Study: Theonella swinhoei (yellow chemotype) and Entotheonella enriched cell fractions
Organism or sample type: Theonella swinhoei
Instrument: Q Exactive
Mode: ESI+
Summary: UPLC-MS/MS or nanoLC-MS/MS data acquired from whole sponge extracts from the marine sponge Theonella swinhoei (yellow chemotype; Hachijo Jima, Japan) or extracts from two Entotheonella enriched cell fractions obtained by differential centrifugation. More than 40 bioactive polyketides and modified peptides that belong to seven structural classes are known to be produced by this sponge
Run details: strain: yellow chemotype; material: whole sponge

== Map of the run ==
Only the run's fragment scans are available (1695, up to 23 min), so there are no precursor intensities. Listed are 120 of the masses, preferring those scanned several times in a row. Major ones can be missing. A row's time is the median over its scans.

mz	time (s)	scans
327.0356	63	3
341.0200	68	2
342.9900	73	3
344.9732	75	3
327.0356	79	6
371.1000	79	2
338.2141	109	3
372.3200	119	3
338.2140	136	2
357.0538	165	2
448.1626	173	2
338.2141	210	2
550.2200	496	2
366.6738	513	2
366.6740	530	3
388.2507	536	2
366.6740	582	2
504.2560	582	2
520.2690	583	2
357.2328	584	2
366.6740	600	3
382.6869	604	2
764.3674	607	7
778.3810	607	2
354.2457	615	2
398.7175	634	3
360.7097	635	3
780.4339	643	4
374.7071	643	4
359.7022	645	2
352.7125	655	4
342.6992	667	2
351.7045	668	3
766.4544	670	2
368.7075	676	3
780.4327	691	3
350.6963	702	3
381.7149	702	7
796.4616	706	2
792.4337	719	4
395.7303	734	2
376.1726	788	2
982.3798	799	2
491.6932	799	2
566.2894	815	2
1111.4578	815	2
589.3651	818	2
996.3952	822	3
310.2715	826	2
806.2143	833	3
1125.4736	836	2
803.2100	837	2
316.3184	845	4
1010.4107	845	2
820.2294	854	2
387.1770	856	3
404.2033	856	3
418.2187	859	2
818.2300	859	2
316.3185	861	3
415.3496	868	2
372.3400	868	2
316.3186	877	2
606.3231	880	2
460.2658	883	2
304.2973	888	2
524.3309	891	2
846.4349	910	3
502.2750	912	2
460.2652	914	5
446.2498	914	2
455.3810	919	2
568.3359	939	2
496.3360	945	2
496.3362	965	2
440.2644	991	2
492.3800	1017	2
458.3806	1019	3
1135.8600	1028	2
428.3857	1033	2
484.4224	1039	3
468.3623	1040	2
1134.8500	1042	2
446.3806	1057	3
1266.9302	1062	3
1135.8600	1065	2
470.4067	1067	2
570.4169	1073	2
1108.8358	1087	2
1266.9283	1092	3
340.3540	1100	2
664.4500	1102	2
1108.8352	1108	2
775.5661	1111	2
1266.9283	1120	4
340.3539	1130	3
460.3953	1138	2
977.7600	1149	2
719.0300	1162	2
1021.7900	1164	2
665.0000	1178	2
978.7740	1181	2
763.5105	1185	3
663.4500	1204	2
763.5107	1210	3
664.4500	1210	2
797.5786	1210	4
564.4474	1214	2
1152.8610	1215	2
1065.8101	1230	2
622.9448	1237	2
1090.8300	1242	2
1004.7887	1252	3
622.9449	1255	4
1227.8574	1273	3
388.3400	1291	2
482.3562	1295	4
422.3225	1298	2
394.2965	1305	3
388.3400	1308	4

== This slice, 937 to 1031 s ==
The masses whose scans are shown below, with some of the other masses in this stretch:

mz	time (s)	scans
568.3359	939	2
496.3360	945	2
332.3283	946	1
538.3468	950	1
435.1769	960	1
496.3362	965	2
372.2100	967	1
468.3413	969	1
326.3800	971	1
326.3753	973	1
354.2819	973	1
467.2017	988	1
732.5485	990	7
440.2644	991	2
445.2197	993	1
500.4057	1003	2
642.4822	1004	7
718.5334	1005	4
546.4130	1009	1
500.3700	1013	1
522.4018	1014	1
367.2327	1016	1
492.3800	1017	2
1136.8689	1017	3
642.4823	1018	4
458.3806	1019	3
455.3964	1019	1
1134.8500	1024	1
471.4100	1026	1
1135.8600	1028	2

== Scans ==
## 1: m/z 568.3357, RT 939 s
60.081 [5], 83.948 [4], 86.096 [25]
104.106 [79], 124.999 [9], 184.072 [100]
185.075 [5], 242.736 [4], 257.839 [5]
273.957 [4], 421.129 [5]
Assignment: lysophosphatidylcholine; LPC 22:6; C30H50NO7P; [M+H]+.
Peak formulas, by exact mass:
- m/z 60.081 C3H10N+
- m/z 86.096 C5H12N+
- m/z 104.106 C5H14NO+
- m/z 124.999 C2H6O4P+
- m/z 184.072 C5H15NO4P+

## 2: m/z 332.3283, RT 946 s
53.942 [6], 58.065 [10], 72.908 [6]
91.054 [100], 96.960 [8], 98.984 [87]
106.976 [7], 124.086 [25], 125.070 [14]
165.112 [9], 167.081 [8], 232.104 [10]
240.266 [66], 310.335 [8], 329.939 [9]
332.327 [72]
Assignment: [M]+ of C23H42N; probably Benzyl-dimethyl-tetradecylammonium, CCCCCCCCCCCCCC[N+](C)(C)Cc1ccccc1 or a near isomer. Likely class: Benzene and substituted derivatives. A better scan would help confirm this.
Peak formulas, by exact mass:
- m/z 58.065 C3H8N+
- m/z 91.054 C7H7+
- m/z 240.266 C16H34N+ (loss of C7H8)
- m/z 332.327 precursor

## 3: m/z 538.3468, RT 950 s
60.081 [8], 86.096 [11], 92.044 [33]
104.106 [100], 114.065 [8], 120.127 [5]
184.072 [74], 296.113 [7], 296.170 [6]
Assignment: Likely the lipid LPC 18:1;O (C26H52NO8P, [M+H]+).
Peak formulas, by exact mass:
- m/z 60.081 C3H10N+
- m/z 86.096 C5H12N+
- m/z 104.106 C5H14NO+
- m/z 184.072 C5H15NO4P+

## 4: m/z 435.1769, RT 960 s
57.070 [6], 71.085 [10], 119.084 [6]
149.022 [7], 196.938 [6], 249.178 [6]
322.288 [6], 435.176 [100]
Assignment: Best ion formula, uncertain: C26H27O6+.
Peak formulas, by exact mass:
- m/z 57.070 C4H9+
- m/z 71.085 C5H11+
- m/z 119.084 C9H11+
- m/z 149.022 C8H5O3+
- m/z 435.176 precursor

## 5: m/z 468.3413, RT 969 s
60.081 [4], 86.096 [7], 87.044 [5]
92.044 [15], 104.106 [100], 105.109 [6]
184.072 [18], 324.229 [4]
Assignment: Likely the lipid LPC O-15:0 (C23H50NO6P, [M+H]+).
Peak formulas, by exact mass:
- m/z 60.081 C3H10N+
- m/z 86.096 C5H12N+
- m/z 87.044 C4H7O2+
- m/z 104.106 C5H14NO+
- m/z 184.072 C5H15NO4P+
- m/z 324.229 C15H35NO4P+ (loss of C8H16O2)

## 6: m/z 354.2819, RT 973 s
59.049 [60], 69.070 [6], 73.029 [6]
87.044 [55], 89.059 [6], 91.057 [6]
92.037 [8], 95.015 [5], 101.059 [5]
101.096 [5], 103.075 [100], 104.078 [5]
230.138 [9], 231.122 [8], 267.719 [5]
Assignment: Ion C17H40NO6+, likely [M+NH4]+ of C17H36O6; structure open.
Candidates for C17H36O6 [M+NH4]+, with the chance of each:
- CCCCOCCOCCOCOCCOCCOCCCC, p=0.42
- other, p=0.58
Peak formulas, by exact mass:
- m/z 59.049 C3H7O+
- m/z 69.070 C5H9+
- m/z 73.029 C3H5O2+
- m/z 87.044 C4H7O2+
- m/z 89.059 C4H9O2+
- m/z 101.059 C5H9O2+
- m/z 101.096 C6H13O+
- m/z 103.075 C5H11O2+

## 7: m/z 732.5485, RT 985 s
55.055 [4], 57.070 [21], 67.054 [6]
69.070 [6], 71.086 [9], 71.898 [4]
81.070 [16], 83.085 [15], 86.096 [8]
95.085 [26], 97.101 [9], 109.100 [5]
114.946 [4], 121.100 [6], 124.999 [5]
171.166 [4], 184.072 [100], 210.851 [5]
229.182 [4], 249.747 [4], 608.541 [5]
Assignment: Lipid: PC 32:1 (C40H78NO8P, [M+H]+).
Peak formulas, by exact mass:
- m/z 55.055 C4H7+
- m/z 57.070 C4H9+
- m/z 67.054 C5H7+
- m/z 69.070 C5H9+
- m/z 71.086 C5H11+
- m/z 81.070 C6H9+
- m/z 83.085 C6H11+
- m/z 86.096 C5H12N+
- m/z 95.085 C7H11+
- m/z 97.101 C7H13+
- m/z 109.100 C8H13+
- m/z 121.100 C9H13+
- m/z 124.999 C2H6O4P+
- m/z 184.072 C5H15NO4P+

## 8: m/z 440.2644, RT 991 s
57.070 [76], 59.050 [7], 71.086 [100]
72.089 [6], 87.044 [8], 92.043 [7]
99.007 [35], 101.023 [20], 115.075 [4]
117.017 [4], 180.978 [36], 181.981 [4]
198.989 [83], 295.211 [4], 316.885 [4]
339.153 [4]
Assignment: [M+NH4]+ of Docusate (C20H38O7S); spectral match. CCCCC(CC)COC(=O)CC(C(=O)OCC(CC)CCCC)S(=O)(=O)O.
Peak formulas, by exact mass:
- m/z 57.070 C4H9+ from *CCCC
- m/z 71.086 C5H11+
- m/z 99.007 C4H3O3+
- m/z 101.023 C4H5O3+
- m/z 117.017 C4H5O4+
- m/z 180.978 C4H5O6S+
- m/z 198.989 C4H7O7S+

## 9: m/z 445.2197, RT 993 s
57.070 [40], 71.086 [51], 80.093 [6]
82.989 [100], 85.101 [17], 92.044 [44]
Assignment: Elutes with scan 8, and the two masses fit one molecule, C20H38O7S, as [M+NH4]+ there and [M+Na]+ here. [M+Na]+ of C20H38O7S; best candidate, uncertain: Docusate, CCCCC(CC)COC(=O)CC(C(=O)OCC(CC)CCCC)S(=O)(=O)O. Another ion of the same compound would help confirm this.
Peak formulas, by exact mass:
- m/z 57.070 C4H9+
- m/z 71.086 C5H11+
- m/z 85.101 C6H13+

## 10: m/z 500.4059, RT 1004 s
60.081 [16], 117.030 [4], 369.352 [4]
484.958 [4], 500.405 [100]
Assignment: Best ion formula, uncertain: C32H54NO3+.
Candidates for C32H53NO3 [M+H]+, with the chance of each:
- CC(C)CCCC(C)C1CCC2C3CC=C4CC(OC(=O)CCC(=O)CN)CCC4(C)C3CCC12C, p=0.07
- CNC(=O)CCC(=O)OC1CCC2(C)C(=CCC3C2CCC2(C)C(C(C)CCCC(C)C)CCC32)C1, p=0.03
- other, p=0.90
Peak formulas, by exact mass:
- m/z 60.081 C3H10N+
- m/z 500.405 precursor

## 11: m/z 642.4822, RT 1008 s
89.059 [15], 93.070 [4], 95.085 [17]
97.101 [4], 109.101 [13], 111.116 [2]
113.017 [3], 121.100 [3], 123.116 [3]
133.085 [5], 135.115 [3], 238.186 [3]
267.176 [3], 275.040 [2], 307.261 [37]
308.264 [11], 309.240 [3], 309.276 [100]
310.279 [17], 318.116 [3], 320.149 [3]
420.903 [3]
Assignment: Small ions: 109.101 C8H13+, 95.085 C7H11+, 89.059 C4H9O2+. Formula: undetermined. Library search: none.

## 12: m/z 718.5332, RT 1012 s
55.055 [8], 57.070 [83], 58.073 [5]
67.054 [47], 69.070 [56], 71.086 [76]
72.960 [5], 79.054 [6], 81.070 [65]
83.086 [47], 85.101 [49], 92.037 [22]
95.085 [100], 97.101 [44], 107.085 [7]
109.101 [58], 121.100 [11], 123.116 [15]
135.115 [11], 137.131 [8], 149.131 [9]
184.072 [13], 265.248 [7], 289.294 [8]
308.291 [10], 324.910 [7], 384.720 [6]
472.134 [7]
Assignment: [M+H]+ of PE 34:1, C39H76NO8P.
Peak formulas, by exact mass:
- m/z 55.055 C4H7+
- m/z 57.070 C4H9+
- m/z 67.054 C5H7+
- m/z 69.070 C5H9+
- m/z 71.086 C5H11+
- m/z 79.054 C6H7+
- m/z 81.070 C6H9+
- m/z 83.086 C6H11+
- m/z 85.101 C6H13+
- m/z 95.085 C7H11+
- m/z 97.101 C7H13+
- m/z 107.085 C8H11+
- m/z 109.101 C8H13+
- m/z 121.100 C9H13+
- m/z 123.116 C9H15+
- m/z 135.115 C10H15+
- m/z 137.131 C10H17+
- m/z 149.131 C11H17+
- m/z 184.072 C5H15NO4P+
- m/z 308.291 C20H38NO+

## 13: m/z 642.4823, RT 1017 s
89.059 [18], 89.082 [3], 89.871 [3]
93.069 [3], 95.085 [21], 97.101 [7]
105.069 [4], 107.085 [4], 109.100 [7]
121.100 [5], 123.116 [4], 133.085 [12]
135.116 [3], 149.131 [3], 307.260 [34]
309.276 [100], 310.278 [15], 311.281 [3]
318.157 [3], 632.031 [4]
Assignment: Small ions: 121.100 C9H13+, 109.100 C8H13+, 97.101 C7H13+, 95.085 C7H11+, 89.059 C4H9O2+. Formula: undetermined. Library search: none.

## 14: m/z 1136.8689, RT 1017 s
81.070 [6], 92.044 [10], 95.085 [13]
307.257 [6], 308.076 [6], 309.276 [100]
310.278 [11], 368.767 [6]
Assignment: Small ions: 95.085 C7H11+, 81.070 C6H9+. Formula: undetermined. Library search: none.

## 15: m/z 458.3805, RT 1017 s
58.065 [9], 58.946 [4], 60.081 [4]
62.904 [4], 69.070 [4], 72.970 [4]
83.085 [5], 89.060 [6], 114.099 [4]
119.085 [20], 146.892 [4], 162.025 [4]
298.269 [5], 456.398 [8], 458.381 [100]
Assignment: Composition C26H52NO5+; not identified further. A better scan would help confirm this.
Peak formulas, by exact mass:
- m/z 58.065 C3H8N+
- m/z 60.081 C3H10N+
- m/z 69.070 C5H9+
- m/z 83.085 C6H11+
- m/z 119.085 C9H11+
- m/z 458.381 precursor

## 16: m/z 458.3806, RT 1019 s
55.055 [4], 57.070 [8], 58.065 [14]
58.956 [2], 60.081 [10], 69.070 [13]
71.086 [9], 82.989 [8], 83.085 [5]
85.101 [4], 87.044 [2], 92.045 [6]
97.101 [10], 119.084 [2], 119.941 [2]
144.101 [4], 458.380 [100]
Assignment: Composition C26H52NO5+; not identified further.
Peak formulas, by exact mass:
- m/z 55.055 C4H7+
- m/z 57.070 C4H9+
- m/z 58.065 C3H8N+
- m/z 60.081 C3H10N+
- m/z 69.070 C5H9+
- m/z 71.086 C5H11+
- m/z 83.085 C6H11+
- m/z 85.101 C6H13+
- m/z 87.044 C4H7O2+
- m/z 97.101 C7H13+
- m/z 119.084 C9H11+
- m/z 144.101 C7H14NO2+
- m/z 458.380 precursor

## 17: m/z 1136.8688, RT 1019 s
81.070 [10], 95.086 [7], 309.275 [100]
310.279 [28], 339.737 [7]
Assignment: Small ions: 95.086 C7H11+, 81.070 C6H9+. Formula: undetermined. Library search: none.

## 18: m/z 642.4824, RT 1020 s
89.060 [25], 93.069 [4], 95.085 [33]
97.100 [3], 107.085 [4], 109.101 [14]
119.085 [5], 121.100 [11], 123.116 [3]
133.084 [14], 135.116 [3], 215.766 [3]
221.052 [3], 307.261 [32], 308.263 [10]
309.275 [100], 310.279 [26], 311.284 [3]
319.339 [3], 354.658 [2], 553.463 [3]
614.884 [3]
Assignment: Small ions: 121.100 C9H13+, 109.101 C8H13+, 95.085 C7H11+, 89.060 C4H9O2+. Formula: undetermined. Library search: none.

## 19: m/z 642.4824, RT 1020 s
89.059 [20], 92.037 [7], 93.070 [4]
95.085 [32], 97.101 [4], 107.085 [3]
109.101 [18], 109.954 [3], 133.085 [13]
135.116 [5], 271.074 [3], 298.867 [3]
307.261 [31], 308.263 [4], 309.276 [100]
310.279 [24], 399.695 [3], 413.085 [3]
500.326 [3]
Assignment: Small ions: 133.085 C6H13O3+, 109.101 C8H13+, 95.085 C7H11+, 89.059 C4H9O2+. Formula: undetermined. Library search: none.

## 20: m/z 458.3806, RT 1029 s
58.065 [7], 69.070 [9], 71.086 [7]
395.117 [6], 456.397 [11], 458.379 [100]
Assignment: Composition C26H52NO5+; not identified further. A better scan would help confirm this.
Peak formulas, by exact mass:
- m/z 58.065 C3H8N+
- m/z 69.070 C5H9+
- m/z 71.086 C5H11+
- m/z 458.379 precursor

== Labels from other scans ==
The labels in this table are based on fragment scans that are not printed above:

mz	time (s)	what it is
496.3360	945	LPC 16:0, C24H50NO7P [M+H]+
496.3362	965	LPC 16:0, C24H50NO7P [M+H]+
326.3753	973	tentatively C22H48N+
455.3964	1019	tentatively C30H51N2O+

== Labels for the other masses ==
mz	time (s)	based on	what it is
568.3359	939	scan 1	LPC 22:6, C30H50NO7P [M+H]+
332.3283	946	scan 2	likely Benzyl-dimethyl-tetradecylammonium or an isomer, C23H42N [M]+, usually a lab contaminant
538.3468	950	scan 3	likely LPC 18:1;O, C26H52NO8P [M+H]+
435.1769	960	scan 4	tentatively C26H27O6+
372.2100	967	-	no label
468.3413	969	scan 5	likely LPC O-15:0, C23H50NO6P [M+H]+
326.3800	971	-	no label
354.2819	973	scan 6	probably C17H36O6 [M+NH4]+
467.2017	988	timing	probably [M+2Na-H]+ of the molecule that gives 440.2644 (putatively Docusate), usually a lab contaminant
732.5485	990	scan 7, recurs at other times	PC 32:1, C40H78NO8P [M+H]+ (perhaps background, or a peak's tail)
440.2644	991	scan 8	putatively Docusate, C20H38O7S [M+NH4]+, usually a lab contaminant
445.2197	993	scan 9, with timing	probably [M+Na]+ of the molecule that gives 440.2644 (putatively Docusate), usually a lab contaminant
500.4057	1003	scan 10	tentatively C32H54NO3+
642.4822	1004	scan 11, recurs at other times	no label (perhaps background, or a peak's tail)
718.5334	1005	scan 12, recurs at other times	PE 34:1, C39H76NO8P [M+H]+ (perhaps background, or a peak's tail)
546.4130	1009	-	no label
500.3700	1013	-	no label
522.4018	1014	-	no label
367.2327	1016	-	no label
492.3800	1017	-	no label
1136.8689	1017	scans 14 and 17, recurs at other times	no label (perhaps background, or a peak's tail)
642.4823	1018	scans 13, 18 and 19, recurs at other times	no label (perhaps background, or a peak's tail)
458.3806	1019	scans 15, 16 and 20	probably C26H52NO5+
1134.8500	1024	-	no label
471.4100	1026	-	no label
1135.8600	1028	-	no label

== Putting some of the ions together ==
- At 991 s, 3 masses probably come from one molecule, putatively Docusate (C20H38O7S), usually a lab contaminant: 440.2644 [M+NH4]+, 445.2197 [M+Na]+ and 467.2017 [M+2Na-H]+.